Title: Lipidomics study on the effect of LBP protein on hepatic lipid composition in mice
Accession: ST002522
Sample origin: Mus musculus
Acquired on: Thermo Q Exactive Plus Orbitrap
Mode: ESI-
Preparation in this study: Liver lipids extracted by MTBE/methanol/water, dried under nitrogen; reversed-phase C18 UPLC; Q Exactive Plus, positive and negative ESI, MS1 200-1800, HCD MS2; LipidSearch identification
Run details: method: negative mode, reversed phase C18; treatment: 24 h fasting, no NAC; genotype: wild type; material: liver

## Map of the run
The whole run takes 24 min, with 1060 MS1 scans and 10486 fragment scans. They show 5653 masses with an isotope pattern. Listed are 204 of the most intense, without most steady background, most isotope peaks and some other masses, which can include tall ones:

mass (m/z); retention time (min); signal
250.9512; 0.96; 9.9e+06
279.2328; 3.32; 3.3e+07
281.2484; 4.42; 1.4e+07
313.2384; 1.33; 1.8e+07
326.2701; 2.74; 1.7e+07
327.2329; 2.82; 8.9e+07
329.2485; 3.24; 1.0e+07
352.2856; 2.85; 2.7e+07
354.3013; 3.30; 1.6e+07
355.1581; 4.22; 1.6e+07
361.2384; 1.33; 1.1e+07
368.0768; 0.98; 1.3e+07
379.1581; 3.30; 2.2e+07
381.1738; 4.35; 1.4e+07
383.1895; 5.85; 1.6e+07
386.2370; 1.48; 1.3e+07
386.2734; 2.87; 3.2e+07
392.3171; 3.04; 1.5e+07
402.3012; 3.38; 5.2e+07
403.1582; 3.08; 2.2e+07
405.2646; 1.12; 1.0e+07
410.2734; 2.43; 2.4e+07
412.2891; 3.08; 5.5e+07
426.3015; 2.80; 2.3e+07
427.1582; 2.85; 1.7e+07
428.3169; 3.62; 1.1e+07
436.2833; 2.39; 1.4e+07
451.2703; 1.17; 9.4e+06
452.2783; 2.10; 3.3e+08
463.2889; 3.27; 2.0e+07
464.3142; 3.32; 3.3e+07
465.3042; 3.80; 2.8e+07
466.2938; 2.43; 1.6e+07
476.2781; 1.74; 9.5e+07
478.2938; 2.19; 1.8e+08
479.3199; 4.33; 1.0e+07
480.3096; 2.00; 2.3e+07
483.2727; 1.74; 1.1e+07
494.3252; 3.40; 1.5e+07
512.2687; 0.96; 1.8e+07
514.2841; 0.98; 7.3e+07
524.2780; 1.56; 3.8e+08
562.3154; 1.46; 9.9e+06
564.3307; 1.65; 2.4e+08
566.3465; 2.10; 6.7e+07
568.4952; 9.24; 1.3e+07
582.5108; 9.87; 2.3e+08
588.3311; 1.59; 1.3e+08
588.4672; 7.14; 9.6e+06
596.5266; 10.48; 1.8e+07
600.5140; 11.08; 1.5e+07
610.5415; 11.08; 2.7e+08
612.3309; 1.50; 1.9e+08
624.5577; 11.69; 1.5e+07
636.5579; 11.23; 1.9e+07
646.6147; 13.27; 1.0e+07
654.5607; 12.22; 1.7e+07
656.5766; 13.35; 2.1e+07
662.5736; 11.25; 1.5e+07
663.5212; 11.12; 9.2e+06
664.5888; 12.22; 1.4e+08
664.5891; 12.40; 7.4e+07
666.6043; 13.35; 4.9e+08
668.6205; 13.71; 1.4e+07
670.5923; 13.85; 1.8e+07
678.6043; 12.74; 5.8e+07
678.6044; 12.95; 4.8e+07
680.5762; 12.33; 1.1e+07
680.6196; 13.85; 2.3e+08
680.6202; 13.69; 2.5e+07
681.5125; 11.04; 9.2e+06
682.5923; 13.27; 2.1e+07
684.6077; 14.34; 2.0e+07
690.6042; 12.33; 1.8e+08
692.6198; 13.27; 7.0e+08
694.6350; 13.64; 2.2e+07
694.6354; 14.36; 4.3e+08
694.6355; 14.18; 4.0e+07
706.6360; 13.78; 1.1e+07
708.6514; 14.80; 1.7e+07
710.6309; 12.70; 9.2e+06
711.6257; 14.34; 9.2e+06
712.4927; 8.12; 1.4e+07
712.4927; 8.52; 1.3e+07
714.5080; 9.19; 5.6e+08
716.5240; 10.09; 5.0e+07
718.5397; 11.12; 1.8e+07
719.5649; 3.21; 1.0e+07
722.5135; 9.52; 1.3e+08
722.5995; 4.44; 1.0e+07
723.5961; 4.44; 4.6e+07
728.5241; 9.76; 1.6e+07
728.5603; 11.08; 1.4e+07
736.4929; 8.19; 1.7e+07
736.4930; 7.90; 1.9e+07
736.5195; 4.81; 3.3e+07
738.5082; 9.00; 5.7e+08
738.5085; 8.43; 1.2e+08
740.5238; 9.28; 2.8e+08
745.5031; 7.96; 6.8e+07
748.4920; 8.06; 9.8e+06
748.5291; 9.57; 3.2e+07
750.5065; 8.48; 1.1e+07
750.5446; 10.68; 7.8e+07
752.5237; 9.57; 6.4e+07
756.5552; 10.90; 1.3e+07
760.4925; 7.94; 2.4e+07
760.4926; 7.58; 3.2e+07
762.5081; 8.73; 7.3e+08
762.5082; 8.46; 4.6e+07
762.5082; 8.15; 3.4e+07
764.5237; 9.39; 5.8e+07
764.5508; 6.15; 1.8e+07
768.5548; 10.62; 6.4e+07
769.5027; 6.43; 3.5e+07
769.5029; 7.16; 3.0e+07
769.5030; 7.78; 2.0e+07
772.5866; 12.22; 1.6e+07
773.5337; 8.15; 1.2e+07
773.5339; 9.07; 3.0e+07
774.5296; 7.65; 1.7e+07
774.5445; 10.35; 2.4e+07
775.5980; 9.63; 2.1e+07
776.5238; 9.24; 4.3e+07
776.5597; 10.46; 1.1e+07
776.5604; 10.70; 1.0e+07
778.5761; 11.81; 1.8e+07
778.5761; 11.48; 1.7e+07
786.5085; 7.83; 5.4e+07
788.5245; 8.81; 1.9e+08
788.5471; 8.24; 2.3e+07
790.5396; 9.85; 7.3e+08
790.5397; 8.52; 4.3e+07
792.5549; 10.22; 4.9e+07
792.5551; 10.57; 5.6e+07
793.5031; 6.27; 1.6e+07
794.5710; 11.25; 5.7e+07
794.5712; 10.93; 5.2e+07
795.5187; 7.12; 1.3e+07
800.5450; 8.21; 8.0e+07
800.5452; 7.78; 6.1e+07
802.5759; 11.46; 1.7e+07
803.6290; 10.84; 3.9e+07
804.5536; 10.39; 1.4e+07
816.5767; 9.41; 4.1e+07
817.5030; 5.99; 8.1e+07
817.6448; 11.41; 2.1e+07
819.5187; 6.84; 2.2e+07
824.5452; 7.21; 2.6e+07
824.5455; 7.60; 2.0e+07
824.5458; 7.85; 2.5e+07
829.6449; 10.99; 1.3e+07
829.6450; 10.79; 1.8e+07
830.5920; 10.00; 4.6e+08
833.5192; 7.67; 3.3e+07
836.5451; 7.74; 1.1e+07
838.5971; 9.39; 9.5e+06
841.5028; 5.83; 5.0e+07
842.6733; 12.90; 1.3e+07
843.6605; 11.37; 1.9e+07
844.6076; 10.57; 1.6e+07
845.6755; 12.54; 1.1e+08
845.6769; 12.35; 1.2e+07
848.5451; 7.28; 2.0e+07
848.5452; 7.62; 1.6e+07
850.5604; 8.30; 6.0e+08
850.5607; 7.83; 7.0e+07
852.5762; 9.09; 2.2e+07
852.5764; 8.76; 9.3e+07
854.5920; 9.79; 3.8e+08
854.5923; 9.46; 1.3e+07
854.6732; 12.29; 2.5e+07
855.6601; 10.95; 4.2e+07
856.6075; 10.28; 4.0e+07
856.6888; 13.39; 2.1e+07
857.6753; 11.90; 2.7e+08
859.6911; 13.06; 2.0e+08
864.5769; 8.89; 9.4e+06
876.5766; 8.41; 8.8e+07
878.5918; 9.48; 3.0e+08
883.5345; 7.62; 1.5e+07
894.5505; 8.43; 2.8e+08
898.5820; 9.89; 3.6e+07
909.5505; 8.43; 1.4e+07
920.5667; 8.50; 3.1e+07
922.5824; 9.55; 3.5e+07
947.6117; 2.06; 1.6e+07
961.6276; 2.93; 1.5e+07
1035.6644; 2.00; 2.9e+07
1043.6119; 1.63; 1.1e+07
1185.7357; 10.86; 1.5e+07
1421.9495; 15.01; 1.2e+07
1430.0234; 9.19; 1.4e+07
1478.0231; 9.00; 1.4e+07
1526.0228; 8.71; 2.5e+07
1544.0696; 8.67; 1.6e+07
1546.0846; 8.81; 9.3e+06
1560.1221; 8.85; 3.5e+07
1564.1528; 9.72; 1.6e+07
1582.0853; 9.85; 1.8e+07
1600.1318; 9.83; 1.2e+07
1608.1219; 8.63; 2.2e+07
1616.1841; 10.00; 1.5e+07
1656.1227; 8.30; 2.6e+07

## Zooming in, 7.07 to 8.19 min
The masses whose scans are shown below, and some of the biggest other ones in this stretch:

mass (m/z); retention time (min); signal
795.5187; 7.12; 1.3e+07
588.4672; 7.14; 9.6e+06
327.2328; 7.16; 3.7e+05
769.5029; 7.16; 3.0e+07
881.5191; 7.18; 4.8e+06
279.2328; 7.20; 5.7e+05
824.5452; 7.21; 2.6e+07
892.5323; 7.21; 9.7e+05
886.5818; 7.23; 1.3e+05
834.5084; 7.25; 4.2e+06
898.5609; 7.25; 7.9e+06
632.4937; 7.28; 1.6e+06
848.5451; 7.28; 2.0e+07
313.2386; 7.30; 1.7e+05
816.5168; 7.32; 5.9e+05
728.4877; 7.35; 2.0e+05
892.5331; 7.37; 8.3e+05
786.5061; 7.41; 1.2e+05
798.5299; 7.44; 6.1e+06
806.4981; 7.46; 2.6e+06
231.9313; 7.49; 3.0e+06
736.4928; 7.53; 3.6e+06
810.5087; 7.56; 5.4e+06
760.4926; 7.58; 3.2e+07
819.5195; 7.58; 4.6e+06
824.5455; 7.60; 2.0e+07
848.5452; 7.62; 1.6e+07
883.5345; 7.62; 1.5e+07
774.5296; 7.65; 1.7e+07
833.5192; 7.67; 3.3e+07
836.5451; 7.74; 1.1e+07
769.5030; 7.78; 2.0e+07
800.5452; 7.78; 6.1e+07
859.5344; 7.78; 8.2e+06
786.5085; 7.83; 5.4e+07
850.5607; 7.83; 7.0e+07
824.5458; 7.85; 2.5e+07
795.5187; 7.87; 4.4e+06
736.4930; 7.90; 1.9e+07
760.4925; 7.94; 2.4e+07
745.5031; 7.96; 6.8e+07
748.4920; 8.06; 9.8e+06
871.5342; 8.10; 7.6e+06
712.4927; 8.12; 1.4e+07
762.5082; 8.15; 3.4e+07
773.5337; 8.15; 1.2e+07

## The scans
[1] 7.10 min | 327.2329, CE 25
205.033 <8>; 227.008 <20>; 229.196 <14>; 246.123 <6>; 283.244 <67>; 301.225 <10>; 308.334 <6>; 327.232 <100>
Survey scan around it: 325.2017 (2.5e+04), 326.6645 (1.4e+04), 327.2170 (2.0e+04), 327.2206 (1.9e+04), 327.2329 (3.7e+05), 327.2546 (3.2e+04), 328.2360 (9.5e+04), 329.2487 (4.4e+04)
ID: Tentative composition C22H31O2-. Possibly formed in the source.

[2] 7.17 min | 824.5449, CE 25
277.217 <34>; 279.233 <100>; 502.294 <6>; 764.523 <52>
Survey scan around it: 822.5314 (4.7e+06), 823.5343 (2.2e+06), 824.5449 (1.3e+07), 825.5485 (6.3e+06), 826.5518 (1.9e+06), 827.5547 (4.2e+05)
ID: Level 3: PC 18:2_18:3 | C44H78NO8P | [M+HCOO]-. Double-bond positions are not determined.
Peaks: 277.217 C18H29O2-; 279.233 C18H31O2-; 502.294 C25H45NO7P-; 764.523 C43H75NO8P- loss of C2H4O2

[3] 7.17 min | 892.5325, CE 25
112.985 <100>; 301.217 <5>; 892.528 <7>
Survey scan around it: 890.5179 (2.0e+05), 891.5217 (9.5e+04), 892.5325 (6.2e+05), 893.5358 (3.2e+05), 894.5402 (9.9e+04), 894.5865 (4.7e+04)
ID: Elutes with scan 2, and the two masses fit one molecule, C44H78NO8P, as [M+HCOO]- there and [M+HCOO+HCOONa]- here. So this ion is probably C46H80NNaO12P-.
Peaks: 112.985 C2H2NaO4-; 301.217 C20H29O2-; 892.528 C46H80NNaO12P- precursor

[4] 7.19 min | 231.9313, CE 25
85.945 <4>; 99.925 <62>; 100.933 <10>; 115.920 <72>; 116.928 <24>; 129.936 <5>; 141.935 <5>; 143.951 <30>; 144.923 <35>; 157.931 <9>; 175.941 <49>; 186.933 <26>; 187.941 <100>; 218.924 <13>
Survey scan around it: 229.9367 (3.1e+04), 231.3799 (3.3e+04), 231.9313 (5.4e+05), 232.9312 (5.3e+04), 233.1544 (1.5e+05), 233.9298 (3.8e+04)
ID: Reads as inorganic or metal-containing ion.

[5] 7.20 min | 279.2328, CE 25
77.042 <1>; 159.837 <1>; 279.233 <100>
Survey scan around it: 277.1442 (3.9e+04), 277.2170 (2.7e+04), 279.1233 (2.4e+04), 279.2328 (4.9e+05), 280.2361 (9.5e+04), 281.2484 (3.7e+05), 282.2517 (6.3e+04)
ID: The ion is C18H31O2-. Possibly formed in the source.

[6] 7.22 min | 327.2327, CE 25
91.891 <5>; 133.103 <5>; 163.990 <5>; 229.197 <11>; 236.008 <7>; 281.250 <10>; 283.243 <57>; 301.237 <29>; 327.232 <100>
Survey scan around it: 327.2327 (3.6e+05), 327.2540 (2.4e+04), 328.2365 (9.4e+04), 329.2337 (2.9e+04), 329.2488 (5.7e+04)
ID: The ion is C22H31O2-. Possibly formed in the source.

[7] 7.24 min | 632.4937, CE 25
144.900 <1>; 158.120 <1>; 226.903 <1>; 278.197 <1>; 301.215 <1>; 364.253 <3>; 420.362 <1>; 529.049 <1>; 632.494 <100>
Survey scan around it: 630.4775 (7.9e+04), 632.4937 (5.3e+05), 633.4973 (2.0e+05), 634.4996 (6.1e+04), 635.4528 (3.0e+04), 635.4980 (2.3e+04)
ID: Tentative composition C35H70NO6S-. This scan alone may not settle the call.

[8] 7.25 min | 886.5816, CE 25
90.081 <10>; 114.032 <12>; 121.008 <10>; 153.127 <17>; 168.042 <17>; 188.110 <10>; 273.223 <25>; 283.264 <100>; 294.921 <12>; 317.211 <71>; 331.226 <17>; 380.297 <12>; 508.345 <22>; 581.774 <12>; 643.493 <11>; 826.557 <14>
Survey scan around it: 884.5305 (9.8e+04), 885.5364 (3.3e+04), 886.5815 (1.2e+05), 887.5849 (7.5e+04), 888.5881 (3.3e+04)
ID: Likely the lipid PC 38:4;O2 (C46H84NO10P, [M+HCOO]-).
Peaks: 114.032 CH9NO3P-; 168.042 C4H11NO4P-; 273.223 C19H29O-; 283.264 C18H35O2-; 317.211 C20H29O3-

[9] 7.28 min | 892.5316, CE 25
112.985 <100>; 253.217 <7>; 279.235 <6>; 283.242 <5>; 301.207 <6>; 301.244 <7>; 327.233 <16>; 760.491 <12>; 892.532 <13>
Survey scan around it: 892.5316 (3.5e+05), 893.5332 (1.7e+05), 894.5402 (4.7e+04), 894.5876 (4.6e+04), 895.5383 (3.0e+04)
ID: Tentative composition C46H80NNaO12P-. This ion alone may not settle the call.
Peaks: 112.985 C2H2NaO4-; 253.217 C16H29O2-; 283.242 C21H31-; 327.233 C22H31O2-; 892.532 C46H80NNaO12P- precursor

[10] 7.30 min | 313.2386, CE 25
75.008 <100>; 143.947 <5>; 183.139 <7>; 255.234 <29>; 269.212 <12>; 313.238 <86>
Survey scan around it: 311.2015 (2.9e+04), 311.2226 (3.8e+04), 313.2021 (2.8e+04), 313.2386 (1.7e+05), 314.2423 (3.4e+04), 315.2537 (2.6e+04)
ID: Likely formula C18H34O4 ([M-H]-, ion C18H33O4-).

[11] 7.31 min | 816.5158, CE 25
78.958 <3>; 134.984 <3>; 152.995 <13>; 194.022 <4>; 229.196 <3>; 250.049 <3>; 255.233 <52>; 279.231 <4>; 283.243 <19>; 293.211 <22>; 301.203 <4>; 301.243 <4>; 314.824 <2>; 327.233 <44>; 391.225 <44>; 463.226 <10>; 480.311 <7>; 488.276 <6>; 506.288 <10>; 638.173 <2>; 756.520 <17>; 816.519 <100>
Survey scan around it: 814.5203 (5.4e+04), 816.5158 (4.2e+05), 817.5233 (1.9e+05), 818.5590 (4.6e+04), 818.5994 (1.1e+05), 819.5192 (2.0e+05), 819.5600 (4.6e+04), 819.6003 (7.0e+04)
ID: No confident formula. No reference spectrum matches. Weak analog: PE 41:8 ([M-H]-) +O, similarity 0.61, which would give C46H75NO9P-.

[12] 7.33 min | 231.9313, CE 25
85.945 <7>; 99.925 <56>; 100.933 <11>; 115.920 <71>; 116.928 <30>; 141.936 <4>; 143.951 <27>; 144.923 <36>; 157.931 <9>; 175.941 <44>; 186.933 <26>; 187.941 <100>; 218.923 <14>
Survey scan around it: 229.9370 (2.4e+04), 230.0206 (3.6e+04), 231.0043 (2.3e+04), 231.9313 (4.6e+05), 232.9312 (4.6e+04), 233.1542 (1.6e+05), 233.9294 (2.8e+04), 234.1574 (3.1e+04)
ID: Reads as inorganic or metal-containing ion.

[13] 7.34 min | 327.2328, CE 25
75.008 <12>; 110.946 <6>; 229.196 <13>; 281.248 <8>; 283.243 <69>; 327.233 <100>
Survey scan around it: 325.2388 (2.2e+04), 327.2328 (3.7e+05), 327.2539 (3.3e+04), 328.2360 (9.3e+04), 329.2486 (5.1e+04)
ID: Tentative composition C22H31O2-. Possibly formed in the source.
Peaks: 229.196 C17H25- loss of C5H6O2; 283.243 C21H31- loss of CO2; 327.233 C22H31O2- precursor

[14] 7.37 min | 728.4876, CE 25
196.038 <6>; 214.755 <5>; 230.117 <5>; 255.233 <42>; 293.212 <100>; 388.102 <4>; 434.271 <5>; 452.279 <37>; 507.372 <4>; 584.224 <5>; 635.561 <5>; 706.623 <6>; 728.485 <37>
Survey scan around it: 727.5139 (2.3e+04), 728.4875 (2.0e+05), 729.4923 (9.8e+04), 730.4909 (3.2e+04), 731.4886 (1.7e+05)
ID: Likely formula C39H72NO9P ([M-H]-, ion C39H71NO9P-).
Peaks: 196.038 C5H11NO5P-; 230.117 C7H21NO5P-; 255.233 C16H31O2-; 293.212 C18H29O3-; 452.279 C21H43NO7P-; 728.485 C39H71NO9P- precursor

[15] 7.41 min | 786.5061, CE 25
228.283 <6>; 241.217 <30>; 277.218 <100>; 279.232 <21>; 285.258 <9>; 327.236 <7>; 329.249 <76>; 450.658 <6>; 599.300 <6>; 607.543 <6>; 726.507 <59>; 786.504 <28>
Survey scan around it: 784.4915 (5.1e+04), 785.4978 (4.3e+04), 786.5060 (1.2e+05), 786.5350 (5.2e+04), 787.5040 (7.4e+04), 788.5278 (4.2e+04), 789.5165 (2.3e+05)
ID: Tentative composition C43H74NNaO8P-. This ion alone may not settle the call.
Peaks: 241.217 C15H29O2-; 277.218 C18H29O2-; 279.232 C18H31O2-; 285.258 C21H33-; 329.249 C22H33O2-; 607.543 C40H72NaO2- loss of C3H2NO6P; 786.504 C43H74NNaO8P- precursor

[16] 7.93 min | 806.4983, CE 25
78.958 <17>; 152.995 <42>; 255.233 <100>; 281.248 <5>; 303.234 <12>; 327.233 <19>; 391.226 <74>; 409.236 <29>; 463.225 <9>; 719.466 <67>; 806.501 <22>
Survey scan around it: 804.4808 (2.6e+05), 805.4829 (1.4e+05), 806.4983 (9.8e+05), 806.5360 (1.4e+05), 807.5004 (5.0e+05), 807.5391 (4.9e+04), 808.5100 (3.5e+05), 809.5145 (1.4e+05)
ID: Level 3: PS 16:0_22:6 | C44H74NO10P | [M-H]-.
Peaks: 152.995 C3H6O5P-; 255.233 C16H31O2-; 281.248 C18H33O2-; 327.233 C22H31O2-; 391.226 C19H36O6P-; 409.236 C19H38O7P-; 463.225 C25H36O6P-; 719.466 C41H68O8P- loss of C3H5NO2; 806.501 C44H73NO10P- precursor

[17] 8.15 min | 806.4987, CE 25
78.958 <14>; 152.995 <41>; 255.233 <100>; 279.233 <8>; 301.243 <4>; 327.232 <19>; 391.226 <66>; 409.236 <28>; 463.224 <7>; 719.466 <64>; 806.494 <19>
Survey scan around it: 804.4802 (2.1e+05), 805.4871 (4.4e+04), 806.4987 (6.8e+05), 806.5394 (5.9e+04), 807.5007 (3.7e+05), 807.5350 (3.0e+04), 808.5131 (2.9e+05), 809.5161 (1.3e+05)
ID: PS 16:0_22:6, C44H74NO10P, [M-H]-; phosphatidylserine by its class-specific fragments.
Peaks: 152.995 C3H6O5P-; 255.233 C16H31O2-; 279.233 C18H31O2-; 327.232 C22H31O2-; 391.226 C19H36O6P-; 409.236 C19H38O7P-; 463.224 C25H36O6P-; 719.466 C41H68O8P- loss of C3H5NO2; 806.494 C44H73NO10P- precursor

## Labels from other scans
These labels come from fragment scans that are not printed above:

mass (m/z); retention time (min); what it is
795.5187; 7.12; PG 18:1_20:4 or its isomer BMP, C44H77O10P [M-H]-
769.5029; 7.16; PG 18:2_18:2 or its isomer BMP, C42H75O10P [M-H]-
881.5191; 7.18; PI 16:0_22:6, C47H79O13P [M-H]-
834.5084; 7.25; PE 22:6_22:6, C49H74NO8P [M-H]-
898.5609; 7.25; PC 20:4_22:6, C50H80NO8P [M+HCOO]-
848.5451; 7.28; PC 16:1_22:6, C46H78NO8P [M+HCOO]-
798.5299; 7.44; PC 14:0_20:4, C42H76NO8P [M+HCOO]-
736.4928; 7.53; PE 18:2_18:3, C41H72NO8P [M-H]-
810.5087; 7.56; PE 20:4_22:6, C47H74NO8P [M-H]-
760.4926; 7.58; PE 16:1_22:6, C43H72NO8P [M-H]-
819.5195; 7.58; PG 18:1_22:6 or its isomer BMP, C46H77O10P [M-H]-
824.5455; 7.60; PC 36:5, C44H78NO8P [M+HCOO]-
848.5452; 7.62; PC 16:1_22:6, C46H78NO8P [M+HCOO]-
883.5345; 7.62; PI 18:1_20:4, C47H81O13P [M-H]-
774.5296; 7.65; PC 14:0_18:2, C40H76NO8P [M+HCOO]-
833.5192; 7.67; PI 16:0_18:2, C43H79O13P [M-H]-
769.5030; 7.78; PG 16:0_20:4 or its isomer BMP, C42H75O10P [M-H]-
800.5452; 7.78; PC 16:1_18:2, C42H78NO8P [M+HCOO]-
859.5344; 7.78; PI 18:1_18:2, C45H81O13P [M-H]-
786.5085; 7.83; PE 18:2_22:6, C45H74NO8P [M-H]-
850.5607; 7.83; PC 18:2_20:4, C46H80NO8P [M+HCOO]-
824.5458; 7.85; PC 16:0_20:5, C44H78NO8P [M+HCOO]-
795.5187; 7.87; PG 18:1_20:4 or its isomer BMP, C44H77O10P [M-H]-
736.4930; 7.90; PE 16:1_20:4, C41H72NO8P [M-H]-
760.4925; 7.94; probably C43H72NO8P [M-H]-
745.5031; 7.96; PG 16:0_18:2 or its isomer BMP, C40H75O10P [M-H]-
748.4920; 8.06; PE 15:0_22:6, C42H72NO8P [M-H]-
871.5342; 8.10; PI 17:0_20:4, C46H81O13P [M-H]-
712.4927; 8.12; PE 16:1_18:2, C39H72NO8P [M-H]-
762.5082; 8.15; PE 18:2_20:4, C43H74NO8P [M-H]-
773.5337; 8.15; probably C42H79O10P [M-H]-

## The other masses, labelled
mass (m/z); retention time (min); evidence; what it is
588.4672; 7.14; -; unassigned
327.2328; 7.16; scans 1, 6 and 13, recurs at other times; tentatively C22H31O2- (perhaps background, or a peak's tail)
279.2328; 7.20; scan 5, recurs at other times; probably C18H31O2- (perhaps background, or a peak's tail)
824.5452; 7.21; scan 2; PC 18:2_18:3, C44H78NO8P [M+HCOO]-
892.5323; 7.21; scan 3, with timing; probably [M+HCOO+HCOONa]- of the molecule that gives 824.5452 (PC 18:2_18:3)
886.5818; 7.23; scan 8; likely PC 38:4;O2, C46H84NO10P [M+HCOO]-
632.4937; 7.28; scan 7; tentatively C35H70NO6S-
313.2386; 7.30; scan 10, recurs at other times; probably C18H34O4 [M-H]- (perhaps background, or a peak's tail)
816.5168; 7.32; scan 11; unassigned
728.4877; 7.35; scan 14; probably C39H72NO9P [M-H]-
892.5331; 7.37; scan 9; tentatively C46H80NNaO12P-
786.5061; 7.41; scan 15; tentatively C43H74NNaO8P-
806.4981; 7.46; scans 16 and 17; PS 16:0_22:6, C44H74NO10P [M-H]-
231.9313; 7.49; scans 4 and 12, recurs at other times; probably an inorganic or metal-containing ion (perhaps background, or a peak's tail)
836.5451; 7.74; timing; probably [M-H+CH3COONa]- of the molecule that gives 800.5452 (PC 16:1_18:2)

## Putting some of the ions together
- At 7.21 min, 2 masses probably come from one molecule, PC 18:2_18:3 (C44H78NO8P): 824.5452 [M+HCOO]- and 892.5323 [M+HCOO+HCOONa]-.
- At 7.78 min, 2 masses probably come from one molecule, PC 16:1_18:2 (C42H78NO8P): 800.5452 [M+HCOO]- and 836.5451 [M-H+CH3COONa]-.